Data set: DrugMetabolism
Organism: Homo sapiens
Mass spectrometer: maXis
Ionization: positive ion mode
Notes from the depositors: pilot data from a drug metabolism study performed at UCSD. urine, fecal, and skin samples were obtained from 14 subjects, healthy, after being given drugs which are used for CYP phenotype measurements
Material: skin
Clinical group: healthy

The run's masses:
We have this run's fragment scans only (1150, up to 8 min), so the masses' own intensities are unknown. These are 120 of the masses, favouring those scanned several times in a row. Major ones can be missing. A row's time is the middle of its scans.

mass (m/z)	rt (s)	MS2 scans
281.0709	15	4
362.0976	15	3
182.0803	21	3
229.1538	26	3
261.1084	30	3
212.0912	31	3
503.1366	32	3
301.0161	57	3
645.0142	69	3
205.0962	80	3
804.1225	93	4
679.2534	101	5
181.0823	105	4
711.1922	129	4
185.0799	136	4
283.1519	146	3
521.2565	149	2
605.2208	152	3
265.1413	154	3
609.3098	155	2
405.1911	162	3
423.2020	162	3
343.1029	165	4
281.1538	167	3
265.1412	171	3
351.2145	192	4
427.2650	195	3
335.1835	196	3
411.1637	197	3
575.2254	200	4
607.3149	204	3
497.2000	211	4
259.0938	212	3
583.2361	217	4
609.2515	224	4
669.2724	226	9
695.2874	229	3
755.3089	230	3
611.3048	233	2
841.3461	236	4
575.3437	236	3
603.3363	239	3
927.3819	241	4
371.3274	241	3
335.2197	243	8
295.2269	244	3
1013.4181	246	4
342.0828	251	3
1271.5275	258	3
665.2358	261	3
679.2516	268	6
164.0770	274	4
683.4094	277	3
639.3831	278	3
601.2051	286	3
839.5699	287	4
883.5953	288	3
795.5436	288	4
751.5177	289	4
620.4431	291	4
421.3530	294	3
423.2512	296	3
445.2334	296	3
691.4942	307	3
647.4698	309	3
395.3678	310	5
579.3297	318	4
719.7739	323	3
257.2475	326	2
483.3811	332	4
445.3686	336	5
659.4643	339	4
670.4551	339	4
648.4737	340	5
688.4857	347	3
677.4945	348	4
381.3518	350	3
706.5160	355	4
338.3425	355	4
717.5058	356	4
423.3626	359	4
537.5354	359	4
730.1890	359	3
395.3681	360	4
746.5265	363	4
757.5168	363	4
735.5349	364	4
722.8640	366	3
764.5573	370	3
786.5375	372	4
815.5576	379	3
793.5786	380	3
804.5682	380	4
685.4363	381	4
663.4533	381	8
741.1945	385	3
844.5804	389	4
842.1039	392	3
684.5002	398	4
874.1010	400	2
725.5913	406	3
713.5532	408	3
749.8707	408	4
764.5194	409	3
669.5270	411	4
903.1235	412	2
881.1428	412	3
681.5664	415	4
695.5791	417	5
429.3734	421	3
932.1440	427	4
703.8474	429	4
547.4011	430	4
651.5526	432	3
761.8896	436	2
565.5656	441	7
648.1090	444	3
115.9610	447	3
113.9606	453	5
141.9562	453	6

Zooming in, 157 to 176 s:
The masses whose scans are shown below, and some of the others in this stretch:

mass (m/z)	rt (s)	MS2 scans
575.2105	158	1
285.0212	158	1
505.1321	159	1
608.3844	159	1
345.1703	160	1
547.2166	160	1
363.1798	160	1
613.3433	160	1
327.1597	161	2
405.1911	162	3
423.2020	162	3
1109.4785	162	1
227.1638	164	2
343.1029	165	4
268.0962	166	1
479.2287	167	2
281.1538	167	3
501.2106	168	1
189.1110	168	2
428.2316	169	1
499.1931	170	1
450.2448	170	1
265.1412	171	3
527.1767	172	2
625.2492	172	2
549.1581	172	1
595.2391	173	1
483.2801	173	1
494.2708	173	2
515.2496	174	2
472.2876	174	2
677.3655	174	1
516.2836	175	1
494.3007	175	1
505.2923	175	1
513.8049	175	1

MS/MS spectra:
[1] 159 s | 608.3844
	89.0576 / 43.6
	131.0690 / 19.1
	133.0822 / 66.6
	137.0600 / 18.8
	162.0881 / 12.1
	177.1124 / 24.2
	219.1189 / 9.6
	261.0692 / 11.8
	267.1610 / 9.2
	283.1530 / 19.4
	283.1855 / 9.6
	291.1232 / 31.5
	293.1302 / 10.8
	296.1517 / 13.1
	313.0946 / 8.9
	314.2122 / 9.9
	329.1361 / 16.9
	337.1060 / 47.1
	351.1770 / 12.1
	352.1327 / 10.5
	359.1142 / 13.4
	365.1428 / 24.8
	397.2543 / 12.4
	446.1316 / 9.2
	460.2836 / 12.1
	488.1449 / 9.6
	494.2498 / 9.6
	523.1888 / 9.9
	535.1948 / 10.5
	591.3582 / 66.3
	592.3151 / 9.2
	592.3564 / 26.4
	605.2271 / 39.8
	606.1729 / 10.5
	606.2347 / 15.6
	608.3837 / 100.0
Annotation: Ion formula probably C26H58NO14+.

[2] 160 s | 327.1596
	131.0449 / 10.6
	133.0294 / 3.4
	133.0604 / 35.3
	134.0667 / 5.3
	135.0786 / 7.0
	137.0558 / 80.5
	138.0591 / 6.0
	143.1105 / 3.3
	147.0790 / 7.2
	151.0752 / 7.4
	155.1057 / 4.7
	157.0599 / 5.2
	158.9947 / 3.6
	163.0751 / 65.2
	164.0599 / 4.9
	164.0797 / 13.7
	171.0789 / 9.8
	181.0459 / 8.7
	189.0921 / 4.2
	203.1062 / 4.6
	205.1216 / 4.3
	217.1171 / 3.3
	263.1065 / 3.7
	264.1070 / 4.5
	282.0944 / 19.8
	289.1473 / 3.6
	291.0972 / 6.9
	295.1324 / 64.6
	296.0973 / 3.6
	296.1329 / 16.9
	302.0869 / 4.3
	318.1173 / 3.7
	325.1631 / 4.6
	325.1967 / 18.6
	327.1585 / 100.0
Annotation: Ion formula C20H23O4+; adduct and structure open. This scan alone may not settle the call.

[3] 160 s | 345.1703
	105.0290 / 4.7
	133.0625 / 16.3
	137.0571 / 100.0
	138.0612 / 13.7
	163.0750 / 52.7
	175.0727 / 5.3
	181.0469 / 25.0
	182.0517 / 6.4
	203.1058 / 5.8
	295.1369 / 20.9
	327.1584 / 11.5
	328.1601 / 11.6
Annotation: Tentatively Secoisolariciresinol, COc1cc(CC(CO)C(CO)Cc2ccc(O)c(OC)c2)ccc1O (C20H26O6, [M+H-H2O]+). Much of the strong signal is not assigned to this ion.

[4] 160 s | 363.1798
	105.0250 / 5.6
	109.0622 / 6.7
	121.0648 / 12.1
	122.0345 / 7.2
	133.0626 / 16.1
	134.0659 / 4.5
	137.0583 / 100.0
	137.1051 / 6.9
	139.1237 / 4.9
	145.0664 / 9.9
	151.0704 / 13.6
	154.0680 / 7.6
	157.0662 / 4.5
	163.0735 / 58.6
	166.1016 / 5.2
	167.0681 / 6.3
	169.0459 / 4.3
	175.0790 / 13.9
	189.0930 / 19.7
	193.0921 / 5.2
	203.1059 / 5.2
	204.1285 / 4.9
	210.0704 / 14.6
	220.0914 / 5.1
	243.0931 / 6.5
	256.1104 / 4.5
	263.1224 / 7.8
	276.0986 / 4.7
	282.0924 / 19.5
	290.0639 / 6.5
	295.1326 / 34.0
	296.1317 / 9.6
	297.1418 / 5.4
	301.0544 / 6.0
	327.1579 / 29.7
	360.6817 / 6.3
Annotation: Comes out with scan 3, and the two masses fit one molecule, C20H26O6, as [M+H-H2O]+ there and [M+H]+ here. [M+H]+ of C20H26O6; a weak lead is Secoisolariciresinol, COc1cc(CC(CO)C(CO)Cc2ccc(O)c(OC)c2)ccc1O or something close to it. This scan alone may not settle the call.
Assigned peaks:
327.1579 C20H23O4+
295.1326 C19H19O3+
203.1059 C13H15O2+
167.0681 C9H11O3+
163.0735 C10H11O2+
137.0583 C8H9O2+
133.0626 C9H9O+
121.0648 C8H9O+
Chance of each structure for C20H26O6 [M+H]+:
Secoisolariciresinol, COc1cc(CC(CO)C(CO)Cc2ccc(O)c(OC)c2)ccc1O 0.23
Tetrahydrodehydrodiconiferyl alcohol, COc1cc(CC(CO)c2cc(CCCO)cc(OC)c2O)ccc1O 0.12
COc1cc(CC(CO)C(CO)Cc2ccc(O)c(CO)c2)ccc1O 0.12
none of these 0.53

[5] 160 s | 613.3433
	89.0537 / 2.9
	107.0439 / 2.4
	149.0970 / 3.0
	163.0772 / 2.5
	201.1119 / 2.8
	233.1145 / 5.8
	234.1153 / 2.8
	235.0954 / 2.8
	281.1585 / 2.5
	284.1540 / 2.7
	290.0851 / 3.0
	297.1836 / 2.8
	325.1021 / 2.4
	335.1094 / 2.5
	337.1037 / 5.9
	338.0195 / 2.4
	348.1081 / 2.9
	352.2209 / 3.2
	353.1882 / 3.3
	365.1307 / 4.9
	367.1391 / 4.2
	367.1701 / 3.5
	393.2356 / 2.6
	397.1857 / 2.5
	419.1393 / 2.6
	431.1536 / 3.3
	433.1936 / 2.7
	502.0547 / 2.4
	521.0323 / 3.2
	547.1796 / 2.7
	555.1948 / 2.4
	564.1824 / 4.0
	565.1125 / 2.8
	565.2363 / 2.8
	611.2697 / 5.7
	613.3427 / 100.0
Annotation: Ion formula probably C26H54NaO14+. This ion alone may not settle the call.

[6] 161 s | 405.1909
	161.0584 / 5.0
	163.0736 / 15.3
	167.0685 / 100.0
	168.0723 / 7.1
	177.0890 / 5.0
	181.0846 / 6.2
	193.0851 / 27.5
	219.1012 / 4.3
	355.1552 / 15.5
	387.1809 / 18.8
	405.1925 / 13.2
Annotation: C22H29O7+; most likely C22H28O7 as [M+H]+. No structure assigned.
Assigned peaks:
405.1925 C22H29O7+ (precursor)
387.1809 C22H27O6+
355.1552 C21H23O5+
219.1012 C13H15O3+
193.0851 C11H13O3+
181.0846 C10H13O3+
177.0890 C11H13O2+
167.0685 C9H11O3+
163.0736 C10H11O2+
161.0584 C10H9O2+
Chance of each structure:
5,5'-Dimethoxysecoisolariciresinol, COc1cc(CC(CO)C(CO)Cc2cc(OC)c(O)c(OC)c2)cc(OC)c1O as [M+H-H2O]+ 0.08
COc1cc(CC2COCC2Cc2cc(OC)c(O)c(OC)c2)cc(OC)c1O as [M+H]+ (in silico) 0.07
COc1cc(CCC(=O)CC(O)CCc2cc(OC)c(O)c(OC)c2)ccc1O as [M+H]+ 0.04
COc1cc(CCC2CC(O)CC(c3cc(OC)c(O)c(OC)c3)O2)ccc1O as [M+H]+ 0.04
none of these 0.77

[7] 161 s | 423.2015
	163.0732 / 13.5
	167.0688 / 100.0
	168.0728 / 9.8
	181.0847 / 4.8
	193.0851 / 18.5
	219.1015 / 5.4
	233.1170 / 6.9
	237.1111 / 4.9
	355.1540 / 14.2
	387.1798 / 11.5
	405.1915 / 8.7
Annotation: Tentatively 5,5'-Dimethoxysecoisolariciresinol, COc1cc(CC(CO)C(CO)Cc2cc(OC)c(O)c(OC)c2)cc(OC)c1O (C22H30O8, [M+H]+). Likely class: Dibenzylbutane lignans.
Assigned peaks:
405.1915 C22H29O7+
387.1798 C22H27O6+
355.1540 C21H23O5+
237.1111 C13H17O4+
233.1170 C14H17O3+
219.1015 C13H15O3+
193.0851 C11H13O3+
181.0847 C10H13O3+
167.0688 C9H11O3+
163.0732 C10H11O2+
Chance of each structure for C22H30O8 [M+H]+:
5,5'-Dimethoxysecoisolariciresinol, COc1cc(CC(CO)C(CO)Cc2cc(OC)c(O)c(OC)c2)cc(OC)c1O 0.58
none of these 0.42

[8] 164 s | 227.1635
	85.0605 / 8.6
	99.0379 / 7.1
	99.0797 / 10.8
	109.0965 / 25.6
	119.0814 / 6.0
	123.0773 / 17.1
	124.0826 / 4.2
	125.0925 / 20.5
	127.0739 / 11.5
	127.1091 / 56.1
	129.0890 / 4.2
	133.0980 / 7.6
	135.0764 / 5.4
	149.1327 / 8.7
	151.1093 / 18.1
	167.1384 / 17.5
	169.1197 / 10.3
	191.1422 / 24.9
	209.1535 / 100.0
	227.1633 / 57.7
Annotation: C13H23O3+; most likely C13H22O3 as [M+H]+. No structure assigned.

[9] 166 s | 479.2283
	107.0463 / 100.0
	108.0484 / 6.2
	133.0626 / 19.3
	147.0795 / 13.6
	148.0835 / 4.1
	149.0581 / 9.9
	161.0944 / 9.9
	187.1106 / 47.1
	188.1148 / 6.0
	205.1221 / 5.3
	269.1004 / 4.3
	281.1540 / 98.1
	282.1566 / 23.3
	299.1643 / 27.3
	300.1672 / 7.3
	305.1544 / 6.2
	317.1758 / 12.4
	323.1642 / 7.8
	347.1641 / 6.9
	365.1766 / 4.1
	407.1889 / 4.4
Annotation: Ion formula C25H35O9+; adduct and structure open. Likely class: Diarylheptanoids.
Assigned peaks:
347.1641 C23H23O3+
317.1758 C19H25O4+
299.1643 C19H23O3+
281.1540 C19H21O2+
269.1004 C13H17O6+
205.1221 C13H17O2+
187.1106 C13H15O+
161.0944 C11H13O+
149.0581 C9H9O2+
147.0795 C10H11O+
133.0626 C9H9O+

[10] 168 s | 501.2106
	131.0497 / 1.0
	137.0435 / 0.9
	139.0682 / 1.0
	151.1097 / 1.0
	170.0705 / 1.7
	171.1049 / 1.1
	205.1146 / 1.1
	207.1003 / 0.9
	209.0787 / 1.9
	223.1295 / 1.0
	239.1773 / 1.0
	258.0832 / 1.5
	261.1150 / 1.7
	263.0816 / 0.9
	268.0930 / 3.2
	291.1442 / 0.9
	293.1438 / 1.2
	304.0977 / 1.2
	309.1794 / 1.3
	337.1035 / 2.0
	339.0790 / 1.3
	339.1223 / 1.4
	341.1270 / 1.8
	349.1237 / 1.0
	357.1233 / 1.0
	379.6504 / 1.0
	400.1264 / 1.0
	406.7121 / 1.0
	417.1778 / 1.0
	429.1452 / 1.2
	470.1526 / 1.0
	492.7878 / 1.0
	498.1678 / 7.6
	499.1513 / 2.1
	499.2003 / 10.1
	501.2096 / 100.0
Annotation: Ion formula C25H34NaO9+; adduct and structure open. This ion alone may not settle the call.

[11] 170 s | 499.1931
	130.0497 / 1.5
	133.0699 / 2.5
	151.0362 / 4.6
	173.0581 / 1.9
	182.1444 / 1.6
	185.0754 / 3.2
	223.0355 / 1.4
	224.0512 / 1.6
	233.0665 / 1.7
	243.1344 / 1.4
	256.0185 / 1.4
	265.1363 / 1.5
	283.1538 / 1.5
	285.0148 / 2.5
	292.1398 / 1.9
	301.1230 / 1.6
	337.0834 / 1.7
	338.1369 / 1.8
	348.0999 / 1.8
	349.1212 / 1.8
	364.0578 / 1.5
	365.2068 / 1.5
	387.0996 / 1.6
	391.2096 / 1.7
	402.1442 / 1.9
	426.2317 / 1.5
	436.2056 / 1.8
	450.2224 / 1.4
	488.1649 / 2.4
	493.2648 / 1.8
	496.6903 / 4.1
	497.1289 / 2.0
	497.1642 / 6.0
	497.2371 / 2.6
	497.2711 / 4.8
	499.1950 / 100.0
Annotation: Ion formula probably C25H32NaO9+. This ion alone may not settle the call.

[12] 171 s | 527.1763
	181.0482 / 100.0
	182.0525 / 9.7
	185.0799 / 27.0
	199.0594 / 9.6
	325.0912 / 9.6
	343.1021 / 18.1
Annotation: [M+H]+ of C24H30O13; a weak lead is COc1cc(C(=O)OCC2OC(Oc3cc(OC)c(OC)c(OC)c3)C(O)C(O)C2O)cc(OC)c1O or something close to it. Likely class: Tannins.
Assigned peaks:
343.1021 C15H19O9+
325.0912 C15H17O8+
199.0594 C9H11O5+
185.0799 C9H13O4+
181.0482 C9H9O4+
Chance of each structure for C24H30O13 [M+H]+:
COc1cc(C(=O)OCC2OC(Oc3cc(OC)c(OC)c(OC)c3)C(O)C(O)C2O)cc(OC)c1O 0.12
COc1cc(OC)c(OC2OC(COC(=O)c3cc(OC)c(O)c(OC)c3)C(O)C(O)C2O)c(OC)c1 (in silico) 0.04
none of these 0.84

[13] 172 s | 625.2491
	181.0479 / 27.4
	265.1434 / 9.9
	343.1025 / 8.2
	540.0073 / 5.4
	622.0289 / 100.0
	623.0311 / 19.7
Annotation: Ion formula probably C30H41O14+. Much of the strong signal is not assigned to this ion.

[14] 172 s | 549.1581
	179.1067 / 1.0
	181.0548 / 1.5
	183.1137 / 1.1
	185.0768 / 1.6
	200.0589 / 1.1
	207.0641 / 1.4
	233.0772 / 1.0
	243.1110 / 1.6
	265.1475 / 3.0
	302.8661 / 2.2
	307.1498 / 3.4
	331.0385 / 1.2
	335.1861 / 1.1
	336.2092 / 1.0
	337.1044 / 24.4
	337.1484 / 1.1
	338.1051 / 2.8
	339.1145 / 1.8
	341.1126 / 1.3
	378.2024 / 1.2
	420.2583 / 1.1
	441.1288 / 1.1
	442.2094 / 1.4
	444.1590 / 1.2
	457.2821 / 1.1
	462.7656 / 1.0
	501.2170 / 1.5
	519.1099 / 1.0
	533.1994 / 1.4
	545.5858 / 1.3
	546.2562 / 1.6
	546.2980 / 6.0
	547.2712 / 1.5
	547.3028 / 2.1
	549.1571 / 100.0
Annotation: Comes out with scan 12, and the two masses fit one molecule, C24H30O13, as [M+H]+ there and [M+Na]+ here. That would make the ion C24H30NaO13+.
Assigned peaks:
549.1571 C24H30NaO13+ (precursor)
519.1099 C22H24NaO13+
337.1044 C18H18NaO5+
335.1861 C19H27O5+
331.0385 C14H12NaO8+
233.0772 C11H14NaO4+
207.0641 C11H11O4+
185.0768 C7H14NaO4+
179.1067 C11H15O2+

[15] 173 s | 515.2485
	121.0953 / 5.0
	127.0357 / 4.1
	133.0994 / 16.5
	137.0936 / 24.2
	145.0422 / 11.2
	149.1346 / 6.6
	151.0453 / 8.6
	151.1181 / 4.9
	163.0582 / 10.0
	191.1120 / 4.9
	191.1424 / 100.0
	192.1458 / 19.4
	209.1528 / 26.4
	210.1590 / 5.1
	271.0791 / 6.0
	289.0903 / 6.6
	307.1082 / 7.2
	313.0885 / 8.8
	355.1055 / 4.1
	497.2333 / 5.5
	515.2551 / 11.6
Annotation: C25H39O11+; most likely C25H38O11 as [M+H]+. No structure assigned.
Assigned peaks:
497.2333 C25H37O10+
313.0885 C14H17O8+
289.0903 C12H17O8+
271.0791 C12H15O7+
209.1528 C13H21O2+
191.1424 C13H19O+
163.0582 C6H11O5+
133.0994 C10H13+
Chance of each structure for C25H38O11 [M+H]+:
CC1=CC(=O)CC(C)(C)C1C=CC(C)OC1OC(CO)C(O)C(OC(=O)CC(C)(O)CC(=O)O)C1O (in silico) 0.09
CC1=CC(=O)CC(C)(C)C1C=CC(C)OC1OC(COC(=O)CC(C)(O)CC(=O)O)C(O)C(O)C1O (in silico) 0.09
none of these 0.82

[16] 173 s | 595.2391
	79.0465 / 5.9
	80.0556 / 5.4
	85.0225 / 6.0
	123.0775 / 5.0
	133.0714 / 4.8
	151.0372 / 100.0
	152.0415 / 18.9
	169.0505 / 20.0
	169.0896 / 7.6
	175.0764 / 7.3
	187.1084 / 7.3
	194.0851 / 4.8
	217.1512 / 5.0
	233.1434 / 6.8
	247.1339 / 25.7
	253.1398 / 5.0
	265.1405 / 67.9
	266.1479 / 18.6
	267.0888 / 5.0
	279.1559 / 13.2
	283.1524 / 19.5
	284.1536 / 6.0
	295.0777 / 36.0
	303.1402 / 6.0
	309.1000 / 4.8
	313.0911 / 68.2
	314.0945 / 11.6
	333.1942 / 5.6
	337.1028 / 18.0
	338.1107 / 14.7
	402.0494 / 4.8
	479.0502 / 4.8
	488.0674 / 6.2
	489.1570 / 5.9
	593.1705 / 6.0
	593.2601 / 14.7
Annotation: C29H39O13+; most likely C29H38O13 as [M+H]+. No structure assigned.
Assigned peaks:
489.1570 C21H29O13+
313.0911 C14H17O8+
303.1402 C14H23O7+
295.0777 C14H15O7+
283.1524 C15H23O5+
279.1559 C16H23O4+
265.1405 C15H21O4+
253.1398 C14H21O4+
247.1339 C15H19O3+
175.0764 C11H11O2+
169.0505 C8H9O4+
151.0372 C8H7O3+
Chance of each structure for C29H38O13 [M+H]+:
COc1cc(C(=O)OCC2OC(OC3CC4(C)COC(C)(C3)C4(O)C=CC(C)=CC(=O)O)C(O)C(O)C2O)ccc1O 0.32
none of these 0.68

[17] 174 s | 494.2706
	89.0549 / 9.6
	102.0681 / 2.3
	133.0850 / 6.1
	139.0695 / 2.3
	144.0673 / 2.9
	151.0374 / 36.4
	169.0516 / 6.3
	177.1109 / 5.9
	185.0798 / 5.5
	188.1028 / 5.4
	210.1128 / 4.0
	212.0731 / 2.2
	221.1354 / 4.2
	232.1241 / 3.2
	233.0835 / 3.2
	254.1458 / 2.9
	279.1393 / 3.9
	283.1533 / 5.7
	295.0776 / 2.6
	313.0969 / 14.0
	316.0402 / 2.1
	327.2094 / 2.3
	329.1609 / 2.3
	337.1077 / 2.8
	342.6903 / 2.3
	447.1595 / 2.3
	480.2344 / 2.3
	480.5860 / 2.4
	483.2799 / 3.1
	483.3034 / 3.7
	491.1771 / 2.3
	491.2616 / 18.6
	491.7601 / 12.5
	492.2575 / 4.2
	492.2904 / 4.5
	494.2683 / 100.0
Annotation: Ion formula probably C26H40NO8+. This ion alone may not settle the call.
Assigned peaks:
494.2683 C26H40NO8+ (precursor)
327.2094 C25H27+
295.0776 C14H15O7+
283.1533 C15H23O5+
221.1354 C10H21O5+
210.1128 C11H16NO3+
185.0798 C9H13O4+
177.1109 C8H17O4+
151.0374 C8H7O3+
133.0850 C6H13O3+

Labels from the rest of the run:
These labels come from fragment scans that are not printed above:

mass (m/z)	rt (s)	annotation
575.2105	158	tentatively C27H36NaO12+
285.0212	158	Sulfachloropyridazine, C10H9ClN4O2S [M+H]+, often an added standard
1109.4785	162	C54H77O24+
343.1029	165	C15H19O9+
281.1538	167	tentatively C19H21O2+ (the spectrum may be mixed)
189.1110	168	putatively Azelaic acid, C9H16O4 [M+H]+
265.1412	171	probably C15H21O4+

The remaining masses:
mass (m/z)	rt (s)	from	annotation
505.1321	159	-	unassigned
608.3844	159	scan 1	tentatively C26H58NO14+, in a PEG-type series, so probably a contaminant
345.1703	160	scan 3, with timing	probably [M+H-H2O]+ of the molecule that gives 363.1798 (tentatively Secoisolariciresinol or an isomer)
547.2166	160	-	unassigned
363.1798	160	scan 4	tentatively Secoisolariciresinol or an isomer, C20H26O6 [M+H]+
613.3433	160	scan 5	tentatively C26H54NaO14+
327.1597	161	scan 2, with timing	probably [M+H-2H2O]+ of the molecule that gives 363.1798 (tentatively Secoisolariciresinol or an isomer)
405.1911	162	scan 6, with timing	probably [M+H-H2O]+ of the molecule that gives 423.2020 (tentatively 5,5'-Dimethoxysecoisolariciresinol)
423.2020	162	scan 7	tentatively 5,5'-Dimethoxysecoisolariciresinol, C22H30O8 [M+H]+
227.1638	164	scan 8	probably C13H22O3 [M+H]+
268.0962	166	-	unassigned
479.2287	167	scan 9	C25H35O9+
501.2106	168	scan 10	probably C25H34NaO9+
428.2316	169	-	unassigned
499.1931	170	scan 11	tentatively C25H32NaO9+
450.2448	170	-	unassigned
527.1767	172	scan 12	tentatively COc1cc(C(=O)OCC2OC(Oc3cc(OC)c(OC)c(OC)c3)C(O)C(O)C2O)cc(OC)c1O or an isomer, C24H30O13 [M+H]+
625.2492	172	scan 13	tentatively C30H41O14+ (the spectrum may be mixed)
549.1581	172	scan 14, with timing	probably [M+Na]+ of the molecule that gives 527.1767 (C24H30O13)
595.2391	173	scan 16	probably C29H38O13 [M+H]+
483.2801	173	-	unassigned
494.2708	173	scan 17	tentatively C26H40NO8+
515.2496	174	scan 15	probably C25H38O11 [M+H]+
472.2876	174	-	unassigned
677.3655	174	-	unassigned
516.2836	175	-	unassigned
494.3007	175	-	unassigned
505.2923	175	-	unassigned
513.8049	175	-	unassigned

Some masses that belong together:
- At 160 s, 3 masses probably come from one molecule, tentatively Secoisolariciresinol or an isomer (C20H26O6): 363.1798 [M+H]+, 345.1703 [M+H-H2O]+ and 327.1597 [M+H-2H2O]+.
- At 162 s, 2 masses probably come from one molecule, tentatively 5,5'-Dimethoxysecoisolariciresinol (C22H30O8): 423.2020 [M+H]+ and 405.1911 [M+H-H2O]+.
- At 172 s, 2 masses probably come from one molecule, tentatively COc1cc(C(=O)OCC2OC(Oc3cc(OC)c(OC)c(OC)c3)C(O)C(O)C2O)cc(OC)c1O or an isomer (C24H30O13): 527.1767 [M+H]+ and 549.1581 [M+Na]+.